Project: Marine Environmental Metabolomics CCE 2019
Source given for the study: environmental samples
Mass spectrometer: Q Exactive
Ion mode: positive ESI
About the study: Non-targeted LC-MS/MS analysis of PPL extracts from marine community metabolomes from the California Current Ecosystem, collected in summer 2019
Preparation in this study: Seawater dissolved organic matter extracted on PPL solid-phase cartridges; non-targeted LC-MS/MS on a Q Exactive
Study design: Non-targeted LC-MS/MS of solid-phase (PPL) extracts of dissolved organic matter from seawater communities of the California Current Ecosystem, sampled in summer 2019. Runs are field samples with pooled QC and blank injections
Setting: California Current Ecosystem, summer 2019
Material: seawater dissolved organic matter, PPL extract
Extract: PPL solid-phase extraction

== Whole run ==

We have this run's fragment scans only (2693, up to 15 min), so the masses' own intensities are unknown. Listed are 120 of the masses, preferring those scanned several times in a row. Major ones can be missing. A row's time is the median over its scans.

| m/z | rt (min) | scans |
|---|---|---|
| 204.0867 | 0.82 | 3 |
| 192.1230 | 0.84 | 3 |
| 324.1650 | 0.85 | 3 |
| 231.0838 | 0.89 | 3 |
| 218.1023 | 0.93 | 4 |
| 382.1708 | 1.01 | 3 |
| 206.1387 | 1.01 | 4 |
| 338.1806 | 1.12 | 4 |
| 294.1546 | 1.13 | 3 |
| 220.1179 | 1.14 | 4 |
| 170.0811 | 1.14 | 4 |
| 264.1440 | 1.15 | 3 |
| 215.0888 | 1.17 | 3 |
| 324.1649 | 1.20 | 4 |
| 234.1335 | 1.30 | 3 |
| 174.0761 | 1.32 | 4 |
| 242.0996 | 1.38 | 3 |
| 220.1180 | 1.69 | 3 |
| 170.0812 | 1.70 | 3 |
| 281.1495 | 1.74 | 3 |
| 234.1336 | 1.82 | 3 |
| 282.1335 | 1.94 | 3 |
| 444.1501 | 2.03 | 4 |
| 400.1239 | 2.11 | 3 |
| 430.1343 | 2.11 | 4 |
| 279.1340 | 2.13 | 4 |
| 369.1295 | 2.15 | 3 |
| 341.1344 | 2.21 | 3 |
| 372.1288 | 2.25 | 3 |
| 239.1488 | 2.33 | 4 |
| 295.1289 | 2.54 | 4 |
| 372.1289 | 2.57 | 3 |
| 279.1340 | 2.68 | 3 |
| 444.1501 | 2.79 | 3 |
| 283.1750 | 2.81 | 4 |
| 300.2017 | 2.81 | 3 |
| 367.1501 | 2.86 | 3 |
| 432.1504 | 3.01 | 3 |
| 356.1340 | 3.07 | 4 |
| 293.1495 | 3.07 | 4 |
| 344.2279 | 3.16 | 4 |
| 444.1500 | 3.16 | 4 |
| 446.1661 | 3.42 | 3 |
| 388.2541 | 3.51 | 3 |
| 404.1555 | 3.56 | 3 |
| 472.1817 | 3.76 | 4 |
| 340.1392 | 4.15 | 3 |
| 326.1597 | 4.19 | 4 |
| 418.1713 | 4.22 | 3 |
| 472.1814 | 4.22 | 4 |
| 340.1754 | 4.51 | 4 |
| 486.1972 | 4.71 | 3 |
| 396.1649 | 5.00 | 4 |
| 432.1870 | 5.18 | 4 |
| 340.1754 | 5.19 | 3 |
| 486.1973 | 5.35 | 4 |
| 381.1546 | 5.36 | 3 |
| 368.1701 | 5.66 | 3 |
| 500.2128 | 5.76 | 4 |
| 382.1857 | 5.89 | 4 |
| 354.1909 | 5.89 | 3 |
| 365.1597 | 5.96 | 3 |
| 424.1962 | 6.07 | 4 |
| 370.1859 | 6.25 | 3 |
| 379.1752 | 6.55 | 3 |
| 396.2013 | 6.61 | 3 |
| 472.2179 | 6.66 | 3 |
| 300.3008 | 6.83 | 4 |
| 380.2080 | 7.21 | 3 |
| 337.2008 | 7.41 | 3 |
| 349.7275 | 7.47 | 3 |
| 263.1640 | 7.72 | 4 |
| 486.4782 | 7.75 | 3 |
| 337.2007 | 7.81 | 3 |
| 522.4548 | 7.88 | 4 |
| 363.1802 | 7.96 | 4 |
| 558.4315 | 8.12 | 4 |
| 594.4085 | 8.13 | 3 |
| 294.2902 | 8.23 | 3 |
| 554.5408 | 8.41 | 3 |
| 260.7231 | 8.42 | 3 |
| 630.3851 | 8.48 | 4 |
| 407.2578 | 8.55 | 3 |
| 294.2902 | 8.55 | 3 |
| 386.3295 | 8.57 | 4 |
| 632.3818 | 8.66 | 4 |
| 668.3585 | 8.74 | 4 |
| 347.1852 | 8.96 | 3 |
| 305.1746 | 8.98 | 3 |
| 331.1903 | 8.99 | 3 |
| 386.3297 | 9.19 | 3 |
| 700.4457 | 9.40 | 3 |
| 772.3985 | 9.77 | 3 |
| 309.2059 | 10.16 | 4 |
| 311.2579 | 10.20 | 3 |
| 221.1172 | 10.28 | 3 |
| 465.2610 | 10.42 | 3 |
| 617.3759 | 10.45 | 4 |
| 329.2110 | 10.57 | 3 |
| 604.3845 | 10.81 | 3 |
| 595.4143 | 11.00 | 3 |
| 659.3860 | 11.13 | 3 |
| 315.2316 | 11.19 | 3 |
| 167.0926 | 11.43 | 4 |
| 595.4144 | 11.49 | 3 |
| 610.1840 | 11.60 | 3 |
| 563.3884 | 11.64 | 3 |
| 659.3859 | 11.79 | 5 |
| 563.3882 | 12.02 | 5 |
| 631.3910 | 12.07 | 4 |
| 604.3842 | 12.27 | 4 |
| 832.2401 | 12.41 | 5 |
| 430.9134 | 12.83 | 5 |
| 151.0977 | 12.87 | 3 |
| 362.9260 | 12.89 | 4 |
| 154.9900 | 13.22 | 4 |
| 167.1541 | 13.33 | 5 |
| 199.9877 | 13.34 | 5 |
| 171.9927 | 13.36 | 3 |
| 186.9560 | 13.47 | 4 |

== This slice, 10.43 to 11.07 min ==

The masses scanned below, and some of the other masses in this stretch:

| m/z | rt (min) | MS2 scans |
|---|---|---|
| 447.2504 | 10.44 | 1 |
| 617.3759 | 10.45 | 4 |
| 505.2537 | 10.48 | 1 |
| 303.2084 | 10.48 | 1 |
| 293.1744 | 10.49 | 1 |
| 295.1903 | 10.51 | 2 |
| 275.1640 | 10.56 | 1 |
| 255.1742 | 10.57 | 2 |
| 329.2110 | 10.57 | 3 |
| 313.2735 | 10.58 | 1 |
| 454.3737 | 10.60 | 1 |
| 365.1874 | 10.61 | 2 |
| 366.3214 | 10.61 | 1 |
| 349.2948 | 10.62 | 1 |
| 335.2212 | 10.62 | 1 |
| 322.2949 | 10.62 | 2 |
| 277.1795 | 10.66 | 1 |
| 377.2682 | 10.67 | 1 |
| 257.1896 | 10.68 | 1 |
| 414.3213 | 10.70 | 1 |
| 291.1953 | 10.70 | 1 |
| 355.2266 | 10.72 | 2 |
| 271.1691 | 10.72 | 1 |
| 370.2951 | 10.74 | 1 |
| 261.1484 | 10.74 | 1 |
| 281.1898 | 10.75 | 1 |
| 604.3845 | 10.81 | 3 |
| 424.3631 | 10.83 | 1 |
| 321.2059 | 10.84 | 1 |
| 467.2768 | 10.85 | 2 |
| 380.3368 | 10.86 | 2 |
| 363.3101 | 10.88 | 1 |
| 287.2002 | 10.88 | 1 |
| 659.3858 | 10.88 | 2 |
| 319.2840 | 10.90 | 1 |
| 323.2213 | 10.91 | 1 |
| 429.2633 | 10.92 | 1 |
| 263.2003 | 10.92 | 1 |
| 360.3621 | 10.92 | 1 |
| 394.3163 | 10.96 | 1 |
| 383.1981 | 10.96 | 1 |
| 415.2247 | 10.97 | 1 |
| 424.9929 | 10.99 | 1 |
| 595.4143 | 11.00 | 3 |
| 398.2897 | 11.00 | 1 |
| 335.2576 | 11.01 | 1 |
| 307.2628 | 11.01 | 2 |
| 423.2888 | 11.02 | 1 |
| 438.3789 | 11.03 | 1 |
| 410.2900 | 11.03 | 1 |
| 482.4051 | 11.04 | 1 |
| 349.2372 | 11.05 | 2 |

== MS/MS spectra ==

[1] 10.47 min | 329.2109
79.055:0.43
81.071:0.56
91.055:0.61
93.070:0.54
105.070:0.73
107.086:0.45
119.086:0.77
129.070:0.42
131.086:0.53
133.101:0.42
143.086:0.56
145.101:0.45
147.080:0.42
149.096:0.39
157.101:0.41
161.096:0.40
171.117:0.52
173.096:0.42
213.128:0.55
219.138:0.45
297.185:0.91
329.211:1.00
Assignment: Composition C21H29O3+; not identified further. Estimated probability 1.00.

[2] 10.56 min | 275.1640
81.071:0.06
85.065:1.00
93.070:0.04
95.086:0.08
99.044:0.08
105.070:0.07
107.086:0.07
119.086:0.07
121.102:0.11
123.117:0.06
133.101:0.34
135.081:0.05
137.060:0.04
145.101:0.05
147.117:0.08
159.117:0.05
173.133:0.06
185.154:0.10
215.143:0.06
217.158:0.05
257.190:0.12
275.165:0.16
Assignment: Composition C17H23O3+; not identified further. Estimated probability 0.98.

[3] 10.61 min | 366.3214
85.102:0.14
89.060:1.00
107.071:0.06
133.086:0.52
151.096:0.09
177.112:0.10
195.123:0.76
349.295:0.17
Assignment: C19H44NO5+; most likely C19H40O5 as [M+NH4]+. No structure assigned. Estimated probability 0.99.
Structure candidates for C19H40O5 [M+NH4]+, most likely first: 2-[2-[2-(2-undecoxyethoxy)ethoxy]ethoxy]ethanol, CCCCCCCCCCCOCCOCCOCCOCCO 49% | other 51%

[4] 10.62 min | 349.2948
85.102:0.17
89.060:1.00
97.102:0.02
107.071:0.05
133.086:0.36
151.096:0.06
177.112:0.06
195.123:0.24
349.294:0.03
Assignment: Elutes with scan 3, and the two masses fit one molecule, C19H40O5, as [M+NH4]+ there and [M+H]+ here. So this ion is probably C19H41O5+.

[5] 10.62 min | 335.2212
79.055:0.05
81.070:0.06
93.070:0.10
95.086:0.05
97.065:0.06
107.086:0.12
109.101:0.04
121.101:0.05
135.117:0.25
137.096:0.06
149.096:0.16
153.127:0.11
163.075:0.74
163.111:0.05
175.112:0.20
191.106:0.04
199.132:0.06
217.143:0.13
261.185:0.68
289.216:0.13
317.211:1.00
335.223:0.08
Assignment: Composition C20H31O4+; not identified further. Estimated probability 1.00.

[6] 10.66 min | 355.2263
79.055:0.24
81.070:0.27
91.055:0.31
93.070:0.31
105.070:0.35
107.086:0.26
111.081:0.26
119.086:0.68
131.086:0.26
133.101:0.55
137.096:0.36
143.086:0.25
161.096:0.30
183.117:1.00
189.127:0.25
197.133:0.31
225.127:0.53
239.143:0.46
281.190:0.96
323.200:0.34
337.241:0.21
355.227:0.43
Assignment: Composition C23H31O3+; not identified further. Estimated probability 1.00.

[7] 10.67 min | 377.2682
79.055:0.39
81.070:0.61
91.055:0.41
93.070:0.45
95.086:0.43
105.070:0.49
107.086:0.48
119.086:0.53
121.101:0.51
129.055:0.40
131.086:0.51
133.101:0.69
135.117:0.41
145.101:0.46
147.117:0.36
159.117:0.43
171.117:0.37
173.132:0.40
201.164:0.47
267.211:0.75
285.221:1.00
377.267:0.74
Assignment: Fragments with one fitting formula: 133.101 C10H13+, 131.086 C10H11+, 121.101 C9H13+, 119.086 C9H11+, 81.070 C6H9+. No formula scored well. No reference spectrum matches.

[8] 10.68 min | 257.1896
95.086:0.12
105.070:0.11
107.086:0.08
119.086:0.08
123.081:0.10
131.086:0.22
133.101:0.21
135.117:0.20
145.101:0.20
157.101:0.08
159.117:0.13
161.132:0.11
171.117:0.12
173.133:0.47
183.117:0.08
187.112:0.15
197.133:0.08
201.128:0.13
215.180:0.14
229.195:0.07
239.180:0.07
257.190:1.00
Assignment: Composition C18H25O+; not identified further. Estimated probability 1.00.

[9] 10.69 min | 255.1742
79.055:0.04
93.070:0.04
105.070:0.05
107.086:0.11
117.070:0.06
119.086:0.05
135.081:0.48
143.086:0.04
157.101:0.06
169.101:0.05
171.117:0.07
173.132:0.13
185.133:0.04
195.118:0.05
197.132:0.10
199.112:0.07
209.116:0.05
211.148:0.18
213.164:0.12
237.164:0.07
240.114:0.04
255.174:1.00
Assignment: Composition C18H23O+; not identified further. Estimated probability 0.99.

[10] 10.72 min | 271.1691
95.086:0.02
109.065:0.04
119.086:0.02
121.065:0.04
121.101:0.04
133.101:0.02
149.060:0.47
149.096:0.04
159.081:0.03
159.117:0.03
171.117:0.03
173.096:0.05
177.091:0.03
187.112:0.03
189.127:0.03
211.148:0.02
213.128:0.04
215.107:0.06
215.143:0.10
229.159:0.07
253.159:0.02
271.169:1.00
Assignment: Composition C18H23O2+; not identified further. Estimated probability 1.00.

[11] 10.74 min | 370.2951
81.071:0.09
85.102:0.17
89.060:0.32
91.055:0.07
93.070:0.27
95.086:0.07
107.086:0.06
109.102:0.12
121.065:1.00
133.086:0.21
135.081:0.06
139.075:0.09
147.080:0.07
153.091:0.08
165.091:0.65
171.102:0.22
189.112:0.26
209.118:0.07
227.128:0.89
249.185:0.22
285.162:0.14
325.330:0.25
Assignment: C21H40NO4+; most likely C21H36O4 as [M+NH4]+. No structure assigned. Estimated probability 0.94.
Structure candidates for C21H36O4 [M+NH4]+, most likely first: CCCCCCC(C)(C)c1ccc(OCCOCCOCCO)cc1 29% | other 71%

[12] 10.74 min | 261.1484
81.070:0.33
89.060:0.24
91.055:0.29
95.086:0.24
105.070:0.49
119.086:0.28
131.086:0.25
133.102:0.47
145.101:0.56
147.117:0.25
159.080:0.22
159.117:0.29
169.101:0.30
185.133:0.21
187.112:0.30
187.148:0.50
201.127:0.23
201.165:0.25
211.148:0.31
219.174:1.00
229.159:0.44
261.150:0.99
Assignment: Precursor loses C2H4O2 to 201.127, C2H2O3 to 187.148. Composition C16H21O3+; not identified further. May be an in-source fragment. Estimated probability 0.96.

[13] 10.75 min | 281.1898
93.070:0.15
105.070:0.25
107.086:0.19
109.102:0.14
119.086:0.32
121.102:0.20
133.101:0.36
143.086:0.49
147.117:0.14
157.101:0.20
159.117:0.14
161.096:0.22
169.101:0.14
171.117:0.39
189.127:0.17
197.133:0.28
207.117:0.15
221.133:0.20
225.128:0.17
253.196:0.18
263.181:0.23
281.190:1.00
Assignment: Composition C20H25O+; not identified further. Estimated probability 1.00.

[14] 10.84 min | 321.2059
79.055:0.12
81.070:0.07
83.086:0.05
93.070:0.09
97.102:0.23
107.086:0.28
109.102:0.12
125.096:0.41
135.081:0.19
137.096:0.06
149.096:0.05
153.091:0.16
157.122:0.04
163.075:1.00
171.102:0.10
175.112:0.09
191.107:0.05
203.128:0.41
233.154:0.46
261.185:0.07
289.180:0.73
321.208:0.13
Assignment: C19H29O4+; most likely C19H28O4 as [M+H]+. No structure assigned. Estimated probability 0.98.

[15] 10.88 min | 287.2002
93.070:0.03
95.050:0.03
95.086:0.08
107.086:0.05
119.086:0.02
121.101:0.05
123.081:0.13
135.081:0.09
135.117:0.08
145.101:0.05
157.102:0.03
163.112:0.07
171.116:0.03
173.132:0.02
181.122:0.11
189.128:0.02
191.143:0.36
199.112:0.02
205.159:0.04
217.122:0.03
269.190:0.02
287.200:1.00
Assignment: Composition C19H27O2+; not identified further. Estimated probability 1.00.

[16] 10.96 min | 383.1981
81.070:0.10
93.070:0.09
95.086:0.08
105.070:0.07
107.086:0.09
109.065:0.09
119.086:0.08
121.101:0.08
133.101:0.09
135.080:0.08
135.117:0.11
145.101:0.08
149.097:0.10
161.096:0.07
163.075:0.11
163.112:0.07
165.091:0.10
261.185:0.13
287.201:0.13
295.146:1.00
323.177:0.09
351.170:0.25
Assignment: Fragments with one fitting formula: 149.097 C10H13O+, 135.117 C10H15+, 109.065 C7H9O+, 93.070 C7H9+, 81.070 C6H9+. Candidate ion formulas, none certain: C20H32O5P+ 0.14. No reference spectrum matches.

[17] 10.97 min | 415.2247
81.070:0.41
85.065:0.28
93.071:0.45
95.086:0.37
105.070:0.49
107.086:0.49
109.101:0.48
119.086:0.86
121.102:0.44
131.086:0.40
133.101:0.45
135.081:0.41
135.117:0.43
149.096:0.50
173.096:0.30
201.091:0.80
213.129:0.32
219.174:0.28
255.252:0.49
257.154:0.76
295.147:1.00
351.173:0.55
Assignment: Fragments with one fitting formula: 119.086 C9H11+, 109.101 C8H13+, 107.086 C8H11+, 105.070 C8H9+, 93.071 C7H9+. Candidate ion formulas, none certain: C21H36O6P+ 0.53. The first would be C21H35O6P as [M+H]+. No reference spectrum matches.

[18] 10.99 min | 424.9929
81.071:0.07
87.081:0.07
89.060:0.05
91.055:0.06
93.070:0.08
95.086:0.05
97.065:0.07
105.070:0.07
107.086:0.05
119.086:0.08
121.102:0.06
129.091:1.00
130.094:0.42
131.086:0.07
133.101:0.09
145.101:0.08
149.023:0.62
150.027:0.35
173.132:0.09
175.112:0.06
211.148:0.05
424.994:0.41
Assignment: Fragments with one fitting formula: 173.132 C13H17+, 145.101 C11H13+, 133.101 C10H13+, 129.091 C7H13O2+, 119.086 C9H11+. No formula scored well. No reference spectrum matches.

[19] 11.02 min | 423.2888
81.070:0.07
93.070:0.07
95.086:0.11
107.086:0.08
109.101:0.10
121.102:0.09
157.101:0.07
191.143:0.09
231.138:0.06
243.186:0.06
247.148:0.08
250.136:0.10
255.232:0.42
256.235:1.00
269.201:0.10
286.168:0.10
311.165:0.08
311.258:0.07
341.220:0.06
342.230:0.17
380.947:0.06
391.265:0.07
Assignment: Ion formula probably C28H39O3+.

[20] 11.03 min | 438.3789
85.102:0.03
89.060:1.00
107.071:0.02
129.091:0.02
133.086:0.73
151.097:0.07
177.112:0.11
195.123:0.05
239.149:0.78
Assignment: C23H52NO6+; most likely C23H48O6 as [M+NH4]+. No structure assigned. Estimated probability 0.89.
Structure candidates for C23H48O6 [M+NH4]+, most likely first: 2-[2-[2-[2-(2-tridecoxyethoxy)ethoxy]ethoxy]ethoxy]ethanol, CCCCCCCCCCCCCOCCOCCOCCOCCOCCO 20% | CCCCCCCCCCCC(C)OCCOCCOCCOCCOCCO (in silico) 11% | other 69%

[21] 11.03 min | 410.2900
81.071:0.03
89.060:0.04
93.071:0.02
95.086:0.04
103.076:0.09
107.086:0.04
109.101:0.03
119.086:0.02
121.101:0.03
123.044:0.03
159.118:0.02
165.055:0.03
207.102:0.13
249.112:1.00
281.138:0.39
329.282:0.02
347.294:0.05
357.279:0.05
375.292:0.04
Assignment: Ion formula probably C23H40NO5+. This scan alone may not settle the call. Some main peaks are unassigned, so the spectrum may be mixed.

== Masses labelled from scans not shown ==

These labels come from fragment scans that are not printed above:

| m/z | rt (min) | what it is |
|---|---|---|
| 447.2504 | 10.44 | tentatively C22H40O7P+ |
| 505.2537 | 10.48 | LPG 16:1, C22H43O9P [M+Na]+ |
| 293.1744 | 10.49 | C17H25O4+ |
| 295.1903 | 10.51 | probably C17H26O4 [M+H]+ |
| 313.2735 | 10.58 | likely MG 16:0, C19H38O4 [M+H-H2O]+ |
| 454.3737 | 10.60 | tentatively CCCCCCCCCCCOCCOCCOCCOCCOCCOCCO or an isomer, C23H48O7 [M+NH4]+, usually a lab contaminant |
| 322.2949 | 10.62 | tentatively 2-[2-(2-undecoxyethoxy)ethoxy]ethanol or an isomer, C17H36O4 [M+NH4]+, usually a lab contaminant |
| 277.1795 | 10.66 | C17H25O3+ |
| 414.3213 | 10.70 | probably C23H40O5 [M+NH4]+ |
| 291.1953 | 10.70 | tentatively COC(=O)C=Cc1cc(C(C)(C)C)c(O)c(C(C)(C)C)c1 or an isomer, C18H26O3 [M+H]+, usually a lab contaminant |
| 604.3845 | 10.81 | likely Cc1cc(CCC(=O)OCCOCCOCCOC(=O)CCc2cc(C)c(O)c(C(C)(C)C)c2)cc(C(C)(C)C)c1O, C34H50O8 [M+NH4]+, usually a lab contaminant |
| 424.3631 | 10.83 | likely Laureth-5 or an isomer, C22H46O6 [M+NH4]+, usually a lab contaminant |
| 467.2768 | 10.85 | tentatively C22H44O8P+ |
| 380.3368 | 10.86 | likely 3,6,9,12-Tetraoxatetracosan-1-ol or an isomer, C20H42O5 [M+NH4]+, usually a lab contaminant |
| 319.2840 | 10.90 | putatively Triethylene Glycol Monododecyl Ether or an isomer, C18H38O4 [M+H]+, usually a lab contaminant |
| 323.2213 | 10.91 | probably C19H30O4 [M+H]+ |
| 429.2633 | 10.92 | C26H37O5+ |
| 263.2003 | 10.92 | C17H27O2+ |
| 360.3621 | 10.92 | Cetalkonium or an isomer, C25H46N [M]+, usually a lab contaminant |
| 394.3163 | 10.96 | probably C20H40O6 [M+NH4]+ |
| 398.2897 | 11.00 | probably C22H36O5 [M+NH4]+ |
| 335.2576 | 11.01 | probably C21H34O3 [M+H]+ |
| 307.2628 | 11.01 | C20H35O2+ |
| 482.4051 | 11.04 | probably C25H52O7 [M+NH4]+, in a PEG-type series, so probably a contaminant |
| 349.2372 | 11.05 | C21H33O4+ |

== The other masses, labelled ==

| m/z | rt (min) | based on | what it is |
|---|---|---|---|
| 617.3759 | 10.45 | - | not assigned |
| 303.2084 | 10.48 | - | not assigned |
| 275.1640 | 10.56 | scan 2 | C17H23O3+ |
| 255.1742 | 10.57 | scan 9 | C18H23O+ |
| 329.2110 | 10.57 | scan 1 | C21H29O3+ |
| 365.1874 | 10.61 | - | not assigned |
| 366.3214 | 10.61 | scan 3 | probably C19H40O5 [M+NH4]+ |
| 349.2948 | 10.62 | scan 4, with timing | probably [M+H]+ of the molecule that gives 366.3214 (C19H40O5) |
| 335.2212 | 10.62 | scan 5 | C20H31O4+ |
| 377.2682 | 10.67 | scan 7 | not assigned |
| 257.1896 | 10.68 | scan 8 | C18H25O+ |
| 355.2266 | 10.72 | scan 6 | C23H31O3+ |
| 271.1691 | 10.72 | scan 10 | C18H23O2+ |
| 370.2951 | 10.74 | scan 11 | probably C21H36O4 [M+NH4]+ |
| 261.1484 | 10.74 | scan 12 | C16H21O3+ |
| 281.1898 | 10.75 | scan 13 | C20H25O+ |
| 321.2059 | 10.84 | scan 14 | probably C19H28O4 [M+H]+ |
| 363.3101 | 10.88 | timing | probably [M+H]+ of the molecule that gives 380.3368 (likely 3,6,9,12-Tetraoxatetracosan-1-ol or an isomer), usually a lab contaminant |
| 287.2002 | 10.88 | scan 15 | C19H27O2+ |
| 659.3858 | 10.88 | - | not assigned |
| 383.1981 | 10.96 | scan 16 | not assigned |
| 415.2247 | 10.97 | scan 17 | not assigned |
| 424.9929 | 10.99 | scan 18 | not assigned |
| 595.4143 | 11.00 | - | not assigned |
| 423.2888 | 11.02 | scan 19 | tentatively C28H39O3+ |
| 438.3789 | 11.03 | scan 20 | probably C23H48O6 [M+NH4]+, in a PEG-type series, so probably a contaminant |
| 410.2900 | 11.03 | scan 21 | tentatively C23H40NO5+ (the spectrum may be mixed) |

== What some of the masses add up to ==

- At 10.61 min, 2 masses probably come from one molecule, C19H40O5: 366.3214 [M+NH4]+ and 349.2948 [M+H]+.
- At 10.86 min, 2 masses probably come from one molecule, likely 3,6,9,12-Tetraoxatetracosan-1-ol or an isomer (C20H42O5), usually a lab contaminant: 380.3368 [M+NH4]+ and 363.3101 [M+H]+.